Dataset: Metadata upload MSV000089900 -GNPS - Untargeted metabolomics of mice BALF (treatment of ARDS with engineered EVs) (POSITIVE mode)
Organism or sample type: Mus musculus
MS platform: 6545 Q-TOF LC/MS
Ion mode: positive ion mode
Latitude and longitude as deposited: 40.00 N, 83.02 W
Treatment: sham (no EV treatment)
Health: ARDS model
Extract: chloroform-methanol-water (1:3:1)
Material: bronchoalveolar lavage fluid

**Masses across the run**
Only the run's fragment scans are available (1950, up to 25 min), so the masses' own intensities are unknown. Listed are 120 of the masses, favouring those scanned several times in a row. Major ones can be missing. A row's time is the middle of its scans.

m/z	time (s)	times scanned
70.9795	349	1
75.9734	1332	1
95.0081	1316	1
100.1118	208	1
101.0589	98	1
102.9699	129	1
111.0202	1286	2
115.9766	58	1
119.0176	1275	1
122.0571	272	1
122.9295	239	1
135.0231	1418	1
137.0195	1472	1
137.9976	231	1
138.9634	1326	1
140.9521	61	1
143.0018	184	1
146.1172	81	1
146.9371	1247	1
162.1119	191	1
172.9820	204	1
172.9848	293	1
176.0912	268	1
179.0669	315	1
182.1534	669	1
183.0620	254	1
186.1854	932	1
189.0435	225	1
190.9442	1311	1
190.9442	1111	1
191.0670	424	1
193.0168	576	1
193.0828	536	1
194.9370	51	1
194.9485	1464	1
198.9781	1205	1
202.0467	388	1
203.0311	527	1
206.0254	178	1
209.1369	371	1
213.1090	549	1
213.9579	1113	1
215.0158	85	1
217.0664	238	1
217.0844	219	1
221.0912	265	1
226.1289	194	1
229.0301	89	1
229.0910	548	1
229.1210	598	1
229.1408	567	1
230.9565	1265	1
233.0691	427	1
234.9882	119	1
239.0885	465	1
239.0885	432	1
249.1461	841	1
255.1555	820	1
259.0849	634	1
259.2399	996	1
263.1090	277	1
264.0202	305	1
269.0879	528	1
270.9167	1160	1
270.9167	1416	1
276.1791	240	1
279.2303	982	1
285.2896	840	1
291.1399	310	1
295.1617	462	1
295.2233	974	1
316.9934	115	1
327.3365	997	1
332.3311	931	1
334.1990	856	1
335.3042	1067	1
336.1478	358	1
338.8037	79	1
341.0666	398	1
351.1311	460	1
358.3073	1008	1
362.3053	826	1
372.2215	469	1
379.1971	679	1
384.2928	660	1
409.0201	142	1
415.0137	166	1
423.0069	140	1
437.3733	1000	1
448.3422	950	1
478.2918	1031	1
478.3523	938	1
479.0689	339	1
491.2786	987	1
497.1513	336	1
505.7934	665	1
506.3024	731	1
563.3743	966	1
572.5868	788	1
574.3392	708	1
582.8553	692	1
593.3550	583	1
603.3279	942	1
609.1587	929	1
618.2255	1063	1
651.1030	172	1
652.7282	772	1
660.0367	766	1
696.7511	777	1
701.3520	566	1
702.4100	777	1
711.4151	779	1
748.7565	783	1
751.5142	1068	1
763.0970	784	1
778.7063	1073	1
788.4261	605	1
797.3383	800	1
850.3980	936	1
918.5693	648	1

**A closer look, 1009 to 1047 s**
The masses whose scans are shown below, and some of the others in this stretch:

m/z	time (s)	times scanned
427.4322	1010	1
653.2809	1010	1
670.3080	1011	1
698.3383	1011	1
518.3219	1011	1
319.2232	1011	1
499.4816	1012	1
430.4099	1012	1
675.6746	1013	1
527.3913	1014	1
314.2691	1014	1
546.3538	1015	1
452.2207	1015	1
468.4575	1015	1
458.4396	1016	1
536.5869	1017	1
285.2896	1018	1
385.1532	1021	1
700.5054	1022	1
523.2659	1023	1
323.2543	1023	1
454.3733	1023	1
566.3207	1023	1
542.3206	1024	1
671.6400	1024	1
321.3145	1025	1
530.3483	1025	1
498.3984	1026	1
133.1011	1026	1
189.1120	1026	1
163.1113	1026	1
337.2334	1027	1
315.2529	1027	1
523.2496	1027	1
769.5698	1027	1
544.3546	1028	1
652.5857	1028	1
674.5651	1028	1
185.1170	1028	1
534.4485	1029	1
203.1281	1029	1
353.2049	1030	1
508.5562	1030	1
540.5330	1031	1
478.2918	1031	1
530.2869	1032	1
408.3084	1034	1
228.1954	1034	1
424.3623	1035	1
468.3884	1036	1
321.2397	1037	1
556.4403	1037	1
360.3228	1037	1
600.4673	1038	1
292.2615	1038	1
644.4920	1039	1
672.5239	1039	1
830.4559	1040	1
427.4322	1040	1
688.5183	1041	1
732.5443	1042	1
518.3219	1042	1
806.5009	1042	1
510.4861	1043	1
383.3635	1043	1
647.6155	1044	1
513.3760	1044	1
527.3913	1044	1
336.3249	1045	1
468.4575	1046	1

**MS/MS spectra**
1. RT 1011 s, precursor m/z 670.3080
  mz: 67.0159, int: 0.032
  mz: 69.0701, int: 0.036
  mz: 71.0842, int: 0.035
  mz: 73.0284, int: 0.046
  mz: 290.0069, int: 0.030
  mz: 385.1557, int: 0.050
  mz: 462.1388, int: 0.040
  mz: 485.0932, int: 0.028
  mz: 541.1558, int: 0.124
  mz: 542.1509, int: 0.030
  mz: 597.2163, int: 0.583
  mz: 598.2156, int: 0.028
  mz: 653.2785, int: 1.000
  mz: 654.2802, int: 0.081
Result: Formula candidates: C36H45N3NaO8+ 0.18; C36H43F3N3O6+ 0.11. Neutral losses: NH3 to 653.2785.

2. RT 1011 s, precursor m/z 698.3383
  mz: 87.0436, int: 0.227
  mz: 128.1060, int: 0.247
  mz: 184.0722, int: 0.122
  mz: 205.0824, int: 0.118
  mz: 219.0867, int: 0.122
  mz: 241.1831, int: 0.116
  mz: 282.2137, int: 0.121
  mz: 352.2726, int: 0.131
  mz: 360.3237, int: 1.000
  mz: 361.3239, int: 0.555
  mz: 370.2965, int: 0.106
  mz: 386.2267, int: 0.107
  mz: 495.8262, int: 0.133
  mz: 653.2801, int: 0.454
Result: Neutral losses: C2H7N to 653.2801.

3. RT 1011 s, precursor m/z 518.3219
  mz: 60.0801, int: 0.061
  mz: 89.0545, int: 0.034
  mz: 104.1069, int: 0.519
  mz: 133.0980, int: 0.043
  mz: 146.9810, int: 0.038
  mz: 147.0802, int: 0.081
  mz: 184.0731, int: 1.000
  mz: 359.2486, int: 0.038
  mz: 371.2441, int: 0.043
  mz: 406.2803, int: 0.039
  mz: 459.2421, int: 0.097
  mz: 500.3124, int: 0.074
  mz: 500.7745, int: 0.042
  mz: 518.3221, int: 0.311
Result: Tentatively the lipid LPC 18:3 (C26H48NO7P, [M+H]+). A better scan would help confirm this.
Peak formulas, by exact mass:
60.0801: C3H10N+
104.1069: C5H14NO+
147.0802: C10H11O+
184.0731: C5H15NO4P+
500.3124: C26H47NO6P+
518.3221: C26H49NO7P+ (precursor)

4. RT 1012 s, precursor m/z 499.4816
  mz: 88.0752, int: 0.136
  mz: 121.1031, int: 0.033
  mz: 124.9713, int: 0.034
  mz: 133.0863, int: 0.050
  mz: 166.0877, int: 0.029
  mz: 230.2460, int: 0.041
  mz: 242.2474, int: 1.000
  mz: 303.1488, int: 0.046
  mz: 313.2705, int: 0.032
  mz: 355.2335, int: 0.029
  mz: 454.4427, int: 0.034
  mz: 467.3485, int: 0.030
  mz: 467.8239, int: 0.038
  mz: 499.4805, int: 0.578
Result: Formula candidates: C30H63N2O3+ 0.63. Under C30H63N2O3+: assigned product ions: 242.2474 C15H32NO+, 230.2460 C14H32NO+, 88.0752 C4H10NO+.

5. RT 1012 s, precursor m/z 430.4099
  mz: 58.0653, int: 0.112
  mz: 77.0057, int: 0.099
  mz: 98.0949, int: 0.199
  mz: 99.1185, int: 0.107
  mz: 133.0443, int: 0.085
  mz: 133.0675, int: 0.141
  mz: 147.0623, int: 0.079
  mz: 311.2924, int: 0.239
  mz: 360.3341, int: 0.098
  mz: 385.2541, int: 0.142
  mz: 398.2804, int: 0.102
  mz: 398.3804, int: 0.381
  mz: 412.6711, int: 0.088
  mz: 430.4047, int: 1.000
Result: Unassigned.

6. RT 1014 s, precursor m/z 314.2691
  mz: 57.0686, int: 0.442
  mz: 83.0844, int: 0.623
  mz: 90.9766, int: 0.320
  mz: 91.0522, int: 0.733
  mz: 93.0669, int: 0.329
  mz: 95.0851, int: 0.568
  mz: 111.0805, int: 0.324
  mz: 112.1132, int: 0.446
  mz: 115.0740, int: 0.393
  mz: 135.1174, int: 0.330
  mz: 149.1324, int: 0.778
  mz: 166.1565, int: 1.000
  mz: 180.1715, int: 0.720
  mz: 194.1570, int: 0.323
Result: The ion is C18H36NO3+.

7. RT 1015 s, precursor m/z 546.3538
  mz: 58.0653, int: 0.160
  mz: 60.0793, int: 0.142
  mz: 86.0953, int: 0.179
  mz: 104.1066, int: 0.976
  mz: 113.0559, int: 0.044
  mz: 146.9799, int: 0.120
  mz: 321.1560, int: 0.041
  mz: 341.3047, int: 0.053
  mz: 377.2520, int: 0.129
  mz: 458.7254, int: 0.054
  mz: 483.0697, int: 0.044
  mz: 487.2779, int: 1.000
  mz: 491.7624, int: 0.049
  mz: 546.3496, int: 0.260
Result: Tentatively the lipid LPC 18:0 (C26H54NO7P, [M+Na]+).
Peak formulas, by exact mass:
58.0653: C3H8N+
86.0953: C5H12N+
104.1066: C5H14NO+
113.0559: C4H10NaO2+
341.3047: C21H41O3+
487.2779: C23H45NaO7P+
546.3496: C26H54NNaO7P+ (precursor)

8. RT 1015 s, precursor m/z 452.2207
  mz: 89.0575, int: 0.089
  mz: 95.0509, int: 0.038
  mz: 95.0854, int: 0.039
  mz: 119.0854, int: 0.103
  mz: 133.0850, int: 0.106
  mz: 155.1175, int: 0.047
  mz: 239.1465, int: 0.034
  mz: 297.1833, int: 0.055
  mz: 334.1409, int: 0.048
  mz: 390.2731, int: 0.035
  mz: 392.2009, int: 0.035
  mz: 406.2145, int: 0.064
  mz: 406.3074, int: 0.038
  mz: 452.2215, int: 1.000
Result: Neutral losses: CH2O2 to 406.2145, C2H4O2 to 392.2009.

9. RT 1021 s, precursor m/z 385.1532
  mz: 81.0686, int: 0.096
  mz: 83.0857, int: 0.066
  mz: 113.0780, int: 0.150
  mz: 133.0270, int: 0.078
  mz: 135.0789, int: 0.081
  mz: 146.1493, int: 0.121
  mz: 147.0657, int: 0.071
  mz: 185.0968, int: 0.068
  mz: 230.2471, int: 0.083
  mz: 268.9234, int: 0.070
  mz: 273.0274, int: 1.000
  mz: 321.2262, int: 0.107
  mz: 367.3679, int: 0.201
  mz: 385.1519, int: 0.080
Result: Tentatively 2-Ethylhexyl diphenyl phosphate, CCCCC(CC)COP(=O)(Oc1ccccc1)Oc1ccccc1 (C20H27O4P, [M+Na]+).
Peak formulas, by exact mass:
81.0686: C6H9+
83.0857: C6H11+
135.0789: C9H11O+
273.0274: C12H11NaO4P+
385.1519: C20H27NaO4P+ (precursor)
Possible structures for C20H27O4P [M+Na]+ (probability):
56% 2-Ethylhexyl diphenyl phosphate, CCCCC(CC)COP(=O)(Oc1ccccc1)Oc1ccccc1
44% not listed

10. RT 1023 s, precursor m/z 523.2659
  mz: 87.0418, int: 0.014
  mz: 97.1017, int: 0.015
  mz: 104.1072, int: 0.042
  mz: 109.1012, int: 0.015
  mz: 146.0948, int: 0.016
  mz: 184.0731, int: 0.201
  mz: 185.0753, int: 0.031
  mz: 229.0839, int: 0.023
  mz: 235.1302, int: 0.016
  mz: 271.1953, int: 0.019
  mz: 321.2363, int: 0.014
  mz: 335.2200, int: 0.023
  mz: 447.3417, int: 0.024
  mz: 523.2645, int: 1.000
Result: No confident match or formula.

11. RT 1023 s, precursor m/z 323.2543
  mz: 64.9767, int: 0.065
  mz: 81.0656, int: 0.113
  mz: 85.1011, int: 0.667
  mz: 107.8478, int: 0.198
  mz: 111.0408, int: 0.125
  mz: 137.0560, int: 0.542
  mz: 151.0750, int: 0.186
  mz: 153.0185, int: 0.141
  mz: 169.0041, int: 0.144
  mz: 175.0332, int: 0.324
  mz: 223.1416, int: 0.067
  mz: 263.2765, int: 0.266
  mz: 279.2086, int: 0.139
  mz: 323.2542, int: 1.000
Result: Unknown.

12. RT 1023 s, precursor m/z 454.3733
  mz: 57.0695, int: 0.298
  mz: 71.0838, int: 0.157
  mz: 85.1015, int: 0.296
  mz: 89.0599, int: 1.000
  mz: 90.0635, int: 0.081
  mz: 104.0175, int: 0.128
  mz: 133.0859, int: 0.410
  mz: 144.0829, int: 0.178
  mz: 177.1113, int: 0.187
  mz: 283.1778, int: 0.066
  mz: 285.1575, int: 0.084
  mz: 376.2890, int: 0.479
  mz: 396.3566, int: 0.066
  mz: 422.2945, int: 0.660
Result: Likely formula C23H48O7 ([M+NH4]+, ion C23H52NO7+).
Peak formulas, by exact mass:
57.0695: C4H9+
85.1015: C6H13+
89.0599: C4H9O2+
133.0859: C6H13O3+
177.1113: C8H17O4+
Possible structures for C23H48O7 [M+NH4]+ (probability):
39% CCCCCCCCCCCOCCOCCOCCOCCOCCOCCO
9% CCCCCCCCCCCCOCC(O)COCCOCCOCCOCCO
4% CCCCCCOCCOCCOCCOCCOCCOCCOCCCCC
4% CCCCCCCOCCOCCOCCOCCOCCOCCOCCCC
44% not listed

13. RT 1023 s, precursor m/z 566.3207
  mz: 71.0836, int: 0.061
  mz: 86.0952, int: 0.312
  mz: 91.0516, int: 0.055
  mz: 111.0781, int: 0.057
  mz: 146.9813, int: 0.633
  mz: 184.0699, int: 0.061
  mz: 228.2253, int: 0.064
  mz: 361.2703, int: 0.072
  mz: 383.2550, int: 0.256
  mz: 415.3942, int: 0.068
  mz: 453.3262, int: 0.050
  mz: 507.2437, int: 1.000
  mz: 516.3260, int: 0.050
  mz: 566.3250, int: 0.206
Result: Probably LPC 20:4, C28H50NO7P, as [M+Na]+.
Peak formulas, by exact mass:
86.0952: C5H12N+
111.0781: C5H12NaO+
146.9813: C2H5NaO4P+
507.2437: C25H41NaO7P+
566.3250: C28H50NNaO7P+ (precursor)

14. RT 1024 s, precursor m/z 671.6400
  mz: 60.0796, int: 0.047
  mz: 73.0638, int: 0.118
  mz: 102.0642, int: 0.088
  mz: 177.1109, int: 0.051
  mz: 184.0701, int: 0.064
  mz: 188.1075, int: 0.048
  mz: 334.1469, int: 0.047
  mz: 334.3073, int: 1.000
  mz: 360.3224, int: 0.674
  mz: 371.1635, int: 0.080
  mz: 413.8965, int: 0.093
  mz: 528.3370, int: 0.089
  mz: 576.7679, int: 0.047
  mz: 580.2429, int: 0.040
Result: Formula candidates: C44H83N2O2+ 0.14.

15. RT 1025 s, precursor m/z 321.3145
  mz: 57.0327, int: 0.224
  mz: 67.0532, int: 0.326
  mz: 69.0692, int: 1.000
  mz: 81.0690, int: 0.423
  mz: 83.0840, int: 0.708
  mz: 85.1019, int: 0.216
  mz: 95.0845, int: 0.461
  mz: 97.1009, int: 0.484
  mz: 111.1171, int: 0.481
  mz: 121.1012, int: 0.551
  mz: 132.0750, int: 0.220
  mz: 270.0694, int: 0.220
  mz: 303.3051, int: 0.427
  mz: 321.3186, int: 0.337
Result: The ion is C22H41O+.
Peak formulas, by exact mass:
57.0327: C3H5O+
67.0532: C5H7+
69.0692: C5H9+
81.0690: C6H9+
85.1019: C6H13+
95.0845: C7H11+
97.1009: C7H13+
111.1171: C8H15+
121.1012: C9H13+
303.3051: C22H39+

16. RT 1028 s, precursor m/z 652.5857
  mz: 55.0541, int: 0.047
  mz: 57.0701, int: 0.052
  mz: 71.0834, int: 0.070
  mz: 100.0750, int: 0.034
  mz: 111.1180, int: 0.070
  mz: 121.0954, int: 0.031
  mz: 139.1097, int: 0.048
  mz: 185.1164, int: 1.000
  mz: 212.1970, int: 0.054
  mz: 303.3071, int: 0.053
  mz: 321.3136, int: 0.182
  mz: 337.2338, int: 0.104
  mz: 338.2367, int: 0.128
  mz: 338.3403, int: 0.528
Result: Ion formula probably C40H78NO5+.
Peak formulas, by exact mass:
55.0541: C4H7+
57.0701: C4H9+
185.1164: C10H17O3+
321.3136: C22H41O+
337.2338: C20H33O4+
338.3403: C22H44NO+

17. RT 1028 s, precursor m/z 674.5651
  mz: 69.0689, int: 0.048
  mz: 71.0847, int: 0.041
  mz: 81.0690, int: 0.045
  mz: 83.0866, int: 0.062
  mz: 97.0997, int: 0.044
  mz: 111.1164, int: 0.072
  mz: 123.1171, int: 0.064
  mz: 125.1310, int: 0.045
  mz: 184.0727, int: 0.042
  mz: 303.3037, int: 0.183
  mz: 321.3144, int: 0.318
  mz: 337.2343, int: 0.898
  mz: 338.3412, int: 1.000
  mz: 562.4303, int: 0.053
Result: Ion formula probably C40H77NNaO5+. This ion alone may not settle the call.
Peak formulas, by exact mass:
69.0689: C5H9+
71.0847: C5H11+
81.0690: C6H9+
97.0997: C7H13+
111.1164: C8H15+
123.1171: C9H15+
125.1310: C9H17+
303.3037: C22H39+
321.3144: C22H41O+
338.3412: C22H44NO+

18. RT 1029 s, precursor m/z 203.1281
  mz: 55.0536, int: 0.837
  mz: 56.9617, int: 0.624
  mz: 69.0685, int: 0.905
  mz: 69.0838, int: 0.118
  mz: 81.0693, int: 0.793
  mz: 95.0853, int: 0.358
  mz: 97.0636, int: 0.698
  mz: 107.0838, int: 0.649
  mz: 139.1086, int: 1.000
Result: The ion is C10H19O4+.

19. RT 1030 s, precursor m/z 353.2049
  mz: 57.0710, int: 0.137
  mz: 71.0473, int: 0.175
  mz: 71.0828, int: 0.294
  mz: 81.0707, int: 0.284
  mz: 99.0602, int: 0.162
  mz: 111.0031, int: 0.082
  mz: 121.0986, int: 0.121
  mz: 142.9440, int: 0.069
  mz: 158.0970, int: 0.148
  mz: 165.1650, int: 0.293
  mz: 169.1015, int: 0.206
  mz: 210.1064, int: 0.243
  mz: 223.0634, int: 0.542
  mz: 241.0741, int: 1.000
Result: No confident match or formula.

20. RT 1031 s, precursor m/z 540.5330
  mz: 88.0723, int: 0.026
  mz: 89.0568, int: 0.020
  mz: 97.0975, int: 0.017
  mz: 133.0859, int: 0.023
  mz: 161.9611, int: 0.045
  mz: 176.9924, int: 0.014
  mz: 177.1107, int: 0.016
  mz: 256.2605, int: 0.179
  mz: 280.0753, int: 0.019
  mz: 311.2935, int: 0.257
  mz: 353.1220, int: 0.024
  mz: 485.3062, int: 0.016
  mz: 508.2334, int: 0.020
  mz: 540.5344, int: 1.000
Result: The ion is C34H70NO3+. Likely class: Fatty Acyls.
Peak formulas, by exact mass:
311.2935: C20H39O2+
540.5344: C34H70NO3+ (precursor)

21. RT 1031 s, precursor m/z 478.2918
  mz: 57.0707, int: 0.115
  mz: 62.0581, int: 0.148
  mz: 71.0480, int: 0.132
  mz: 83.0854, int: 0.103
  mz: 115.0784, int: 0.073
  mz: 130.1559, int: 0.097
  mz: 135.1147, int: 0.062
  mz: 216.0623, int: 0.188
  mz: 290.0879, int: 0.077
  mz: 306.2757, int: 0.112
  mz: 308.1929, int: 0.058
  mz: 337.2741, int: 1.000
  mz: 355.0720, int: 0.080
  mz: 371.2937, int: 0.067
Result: lysophosphatidylethanolamine; LPE 18:2; C23H44NO7P; [M+H]+.
Peak formulas, by exact mass:
57.0707: C4H9+
71.0480: C4H7O+
83.0854: C6H11+
216.0623: C5H15NO6P+
337.2741: C21H37O3+

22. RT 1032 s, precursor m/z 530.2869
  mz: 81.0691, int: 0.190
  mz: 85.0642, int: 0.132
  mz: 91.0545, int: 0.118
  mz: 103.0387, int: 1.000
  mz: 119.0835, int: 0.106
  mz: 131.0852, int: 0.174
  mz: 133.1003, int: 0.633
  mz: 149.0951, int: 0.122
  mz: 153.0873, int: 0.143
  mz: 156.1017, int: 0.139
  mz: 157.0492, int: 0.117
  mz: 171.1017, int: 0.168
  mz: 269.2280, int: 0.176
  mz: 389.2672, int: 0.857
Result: Ion formula probably C26H45NO8P+.
Peak formulas, by exact mass:
81.0691: C6H9+
85.0642: C5H9O+
91.0545: C7H7+
103.0387: C4H7O3+
131.0852: C10H11+
133.1003: C10H13+
149.0951: C10H13O+
156.1017: C8H14NO2+
157.0492: C7H9O4+
171.1017: C9H15O3+
389.2672: C24H37O4+

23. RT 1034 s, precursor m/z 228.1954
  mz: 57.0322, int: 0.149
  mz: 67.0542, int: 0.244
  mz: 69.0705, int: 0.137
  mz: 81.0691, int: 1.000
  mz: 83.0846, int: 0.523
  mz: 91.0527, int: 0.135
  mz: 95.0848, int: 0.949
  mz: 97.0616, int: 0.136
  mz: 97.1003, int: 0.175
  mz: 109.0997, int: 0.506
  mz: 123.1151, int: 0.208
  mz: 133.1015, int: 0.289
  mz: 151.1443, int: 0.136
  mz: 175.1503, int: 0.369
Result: The ion is C13H26NO2+.
Peak formulas, by exact mass:
57.0322: C3H5O+
67.0542: C5H7+
69.0705: C5H9+
81.0691: C6H9+
83.0846: C6H11+
95.0848: C7H11+
97.1003: C7H13+
109.0997: C8H13+
133.1015: C10H13+

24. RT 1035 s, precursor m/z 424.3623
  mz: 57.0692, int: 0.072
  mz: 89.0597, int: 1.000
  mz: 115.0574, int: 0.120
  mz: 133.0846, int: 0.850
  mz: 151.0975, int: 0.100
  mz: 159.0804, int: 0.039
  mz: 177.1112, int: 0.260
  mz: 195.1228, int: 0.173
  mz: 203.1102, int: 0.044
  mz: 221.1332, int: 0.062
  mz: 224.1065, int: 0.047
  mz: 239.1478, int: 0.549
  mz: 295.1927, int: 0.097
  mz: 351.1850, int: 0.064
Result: Likely Laureth-5, CCCCCCCCCCCCOCCOCCOCCOCCOCCO or a close isomer (C22H46O6, [M+NH4]+).
Peak formulas, by exact mass:
57.0692: C4H9+
151.0975: C9H13NO+•
195.1228: C8H19O5+
239.1478: C10H23O6+
Possible structures for C22H46O6 [M+NH4]+ (probability):
47% Laureth-5, CCCCCCCCCCCCOCCOCCOCCOCCOCCO
17% CCCCCCCCCCC(C)OCCOCCOCCOCCOCCO
9% CCCCCCCCCC(CC)OCCOCCOCCOCCOCCO
4% CCCCCCCC(CCCC)OCCOCCOCCOCCOCCO
23% not listed

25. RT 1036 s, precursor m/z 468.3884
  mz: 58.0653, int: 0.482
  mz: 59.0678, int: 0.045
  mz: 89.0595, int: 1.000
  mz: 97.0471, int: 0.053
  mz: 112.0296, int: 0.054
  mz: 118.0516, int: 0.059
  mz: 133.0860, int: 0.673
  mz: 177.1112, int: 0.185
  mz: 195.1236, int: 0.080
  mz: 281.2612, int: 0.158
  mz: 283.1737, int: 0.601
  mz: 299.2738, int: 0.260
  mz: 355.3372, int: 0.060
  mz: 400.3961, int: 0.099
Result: The ion is C24H54NO7+. Likely class: Organooxygen compounds.
Peak formulas, by exact mass:
283.1737: C12H27O7+

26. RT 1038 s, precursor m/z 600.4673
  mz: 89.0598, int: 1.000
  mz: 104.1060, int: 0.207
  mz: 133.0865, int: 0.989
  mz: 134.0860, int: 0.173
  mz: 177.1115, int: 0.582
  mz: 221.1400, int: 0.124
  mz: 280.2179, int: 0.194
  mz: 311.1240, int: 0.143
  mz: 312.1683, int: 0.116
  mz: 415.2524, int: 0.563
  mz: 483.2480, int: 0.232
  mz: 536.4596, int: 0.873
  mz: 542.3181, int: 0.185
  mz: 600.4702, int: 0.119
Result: The ion is C30H66NO10+.
Peak formulas, by exact mass:
89.0598: C4H9O2+
133.0865: C6H13O3+
177.1115: C8H17O4+
221.1400: C13H19NO2+•
280.2179: C21H28+•
415.2524: C18H39O10+
600.4702: C30H66NO10+ (precursor)

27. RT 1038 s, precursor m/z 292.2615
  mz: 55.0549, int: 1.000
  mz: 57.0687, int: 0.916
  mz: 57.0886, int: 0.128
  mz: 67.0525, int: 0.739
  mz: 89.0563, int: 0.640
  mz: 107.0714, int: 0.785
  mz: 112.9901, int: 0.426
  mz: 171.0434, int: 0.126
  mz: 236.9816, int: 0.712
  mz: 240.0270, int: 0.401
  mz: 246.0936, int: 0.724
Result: Ion formula probably C17H35NNaO+. This ion alone may not settle the call.

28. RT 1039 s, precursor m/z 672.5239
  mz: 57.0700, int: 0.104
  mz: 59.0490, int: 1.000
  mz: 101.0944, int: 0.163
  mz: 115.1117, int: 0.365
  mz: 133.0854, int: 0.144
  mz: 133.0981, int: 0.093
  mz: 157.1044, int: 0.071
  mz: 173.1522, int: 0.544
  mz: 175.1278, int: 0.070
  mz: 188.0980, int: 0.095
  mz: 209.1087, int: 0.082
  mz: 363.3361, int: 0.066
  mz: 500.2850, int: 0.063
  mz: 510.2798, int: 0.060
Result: Likely formula C34H70O11 ([M+NH4]+, ion C34H74NO11+).
Peak formulas, by exact mass:
57.0700: C4H9+
59.0490: C3H7O+
115.1117: C7H15O+
133.0854: C6H13O3+
173.1522: C10H21O2+
Possible structures for C34H70O11 [M+NH4]+ (probability):
20% CCCCOC(C)COC(C)COC(C)COC(C)COC(C)COC(C)COC(C)COC(C)COC(C)COC(C)CO
18% CCCCOCC(C)OCC(C)OCC(C)OCC(C)OCC(C)OCC(C)OCC(C)OCC(C)OCC(C)OCC(C)O (in silico)
62% not listed

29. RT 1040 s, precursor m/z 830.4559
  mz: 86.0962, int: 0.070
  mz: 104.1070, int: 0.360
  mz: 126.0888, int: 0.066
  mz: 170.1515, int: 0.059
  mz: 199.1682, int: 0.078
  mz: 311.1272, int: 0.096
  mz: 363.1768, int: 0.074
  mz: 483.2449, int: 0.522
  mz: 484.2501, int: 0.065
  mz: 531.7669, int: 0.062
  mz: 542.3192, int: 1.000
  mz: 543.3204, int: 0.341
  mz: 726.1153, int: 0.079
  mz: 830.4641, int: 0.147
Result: Unknown.

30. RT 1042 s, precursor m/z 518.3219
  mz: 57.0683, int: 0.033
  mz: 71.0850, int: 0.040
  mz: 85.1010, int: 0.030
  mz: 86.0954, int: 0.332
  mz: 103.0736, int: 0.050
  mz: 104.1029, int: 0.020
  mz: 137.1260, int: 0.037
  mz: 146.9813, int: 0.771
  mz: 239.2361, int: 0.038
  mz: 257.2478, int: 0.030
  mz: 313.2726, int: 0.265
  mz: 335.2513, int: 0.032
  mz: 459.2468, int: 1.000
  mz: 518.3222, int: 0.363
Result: The ion is C24H50NNaO7P+.
Peak formulas, by exact mass:
71.0850: C5H11+
86.0954: C5H12N+
146.9813: C2H5NaO4P+
313.2726: C19H37O3+
459.2468: C21H41NaO7P+
518.3222: C24H50NNaO7P+ (precursor)

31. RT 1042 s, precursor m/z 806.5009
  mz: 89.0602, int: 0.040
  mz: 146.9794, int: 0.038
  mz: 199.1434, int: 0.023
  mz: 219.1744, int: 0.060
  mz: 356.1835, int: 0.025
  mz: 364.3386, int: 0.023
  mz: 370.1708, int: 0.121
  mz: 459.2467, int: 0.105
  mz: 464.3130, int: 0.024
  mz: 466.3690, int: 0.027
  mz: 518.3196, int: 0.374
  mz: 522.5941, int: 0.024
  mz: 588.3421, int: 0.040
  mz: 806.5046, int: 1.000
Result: No confident match or formula.

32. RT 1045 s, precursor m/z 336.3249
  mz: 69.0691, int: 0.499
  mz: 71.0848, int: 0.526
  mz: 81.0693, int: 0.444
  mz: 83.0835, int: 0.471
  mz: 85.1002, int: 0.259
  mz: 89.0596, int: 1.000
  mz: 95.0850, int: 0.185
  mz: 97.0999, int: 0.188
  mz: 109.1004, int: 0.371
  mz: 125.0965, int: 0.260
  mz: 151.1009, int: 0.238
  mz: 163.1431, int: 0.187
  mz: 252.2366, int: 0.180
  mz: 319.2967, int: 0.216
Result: Ion formula probably C22H42NO+.
Peak formulas, by exact mass:
69.0691: C5H9+
71.0848: C5H11+
81.0693: C6H9+
85.1002: C6H13+
95.0850: C7H11+
97.0999: C7H13+
109.1004: C8H13+
125.0965: C8H13O+
319.2967: C22H39O+

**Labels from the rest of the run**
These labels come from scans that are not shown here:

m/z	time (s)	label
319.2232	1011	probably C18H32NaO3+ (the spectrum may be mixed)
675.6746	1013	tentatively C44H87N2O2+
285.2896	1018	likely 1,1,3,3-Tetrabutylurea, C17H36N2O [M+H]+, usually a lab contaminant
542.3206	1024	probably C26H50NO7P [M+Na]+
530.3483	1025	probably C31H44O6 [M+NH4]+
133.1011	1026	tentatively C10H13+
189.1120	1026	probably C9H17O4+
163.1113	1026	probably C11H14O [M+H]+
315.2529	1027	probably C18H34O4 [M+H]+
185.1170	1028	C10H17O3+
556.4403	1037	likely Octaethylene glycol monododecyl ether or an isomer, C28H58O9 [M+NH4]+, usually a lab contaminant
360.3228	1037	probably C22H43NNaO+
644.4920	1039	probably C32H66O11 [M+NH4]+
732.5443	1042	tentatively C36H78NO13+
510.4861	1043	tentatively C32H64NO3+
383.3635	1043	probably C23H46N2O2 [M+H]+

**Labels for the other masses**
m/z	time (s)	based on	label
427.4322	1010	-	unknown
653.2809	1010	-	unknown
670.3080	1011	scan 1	unknown
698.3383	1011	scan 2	unknown
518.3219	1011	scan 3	tentatively LPC 18:3, C26H48NO7P [M+H]+
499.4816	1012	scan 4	unknown
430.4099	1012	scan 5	unknown
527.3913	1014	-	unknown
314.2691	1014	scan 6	probably C18H36NO3+
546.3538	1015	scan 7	tentatively LPC 18:0, C26H54NO7P [M+Na]+
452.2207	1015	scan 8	unknown
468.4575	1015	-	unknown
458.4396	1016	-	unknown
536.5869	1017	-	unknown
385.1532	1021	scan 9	tentatively 2-Ethylhexyl diphenyl phosphate, C20H27O4P [M+Na]+, usually a lab contaminant
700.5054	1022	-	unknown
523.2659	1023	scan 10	unknown
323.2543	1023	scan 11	unknown
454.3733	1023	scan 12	probably C23H48O7 [M+NH4]+
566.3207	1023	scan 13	likely LPC 20:4, C28H50NO7P [M+Na]+
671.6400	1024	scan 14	unknown
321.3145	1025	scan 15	C22H41O+
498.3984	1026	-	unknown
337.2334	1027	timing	probably [M+Na]+ of the molecule that gives 315.2529 (C18H34O4)
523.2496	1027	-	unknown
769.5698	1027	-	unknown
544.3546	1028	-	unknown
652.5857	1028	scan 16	tentatively C40H78NO5+
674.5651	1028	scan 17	tentatively C40H77NNaO5+
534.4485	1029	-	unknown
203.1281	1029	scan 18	probably C10H19O4+
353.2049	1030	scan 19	unknown
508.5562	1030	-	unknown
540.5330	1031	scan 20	C34H70NO3+
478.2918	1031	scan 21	LPE 18:2, C23H44NO7P [M+H]+
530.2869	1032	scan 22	tentatively C26H45NO8P+
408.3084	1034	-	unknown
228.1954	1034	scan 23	C13H26NO2+
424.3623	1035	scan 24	likely Laureth-5 or an isomer, C22H46O6 [M+NH4]+, usually a lab contaminant
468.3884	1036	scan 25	C24H54NO7+
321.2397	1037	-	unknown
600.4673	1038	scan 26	C30H66NO10+
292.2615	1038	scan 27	tentatively C17H35NNaO+
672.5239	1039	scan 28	probably C34H70O11 [M+NH4]+
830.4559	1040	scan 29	unknown
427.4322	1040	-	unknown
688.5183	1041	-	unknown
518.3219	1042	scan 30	C24H50NNaO7P+
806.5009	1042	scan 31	unknown
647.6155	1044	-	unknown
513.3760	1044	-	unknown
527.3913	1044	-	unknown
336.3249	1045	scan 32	tentatively C22H42NO+
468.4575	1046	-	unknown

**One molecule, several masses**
- At 1027 s, 2 masses probably come from one molecule, C18H34O4: 315.2529 [M+H]+ and 337.2334 [M+Na]+.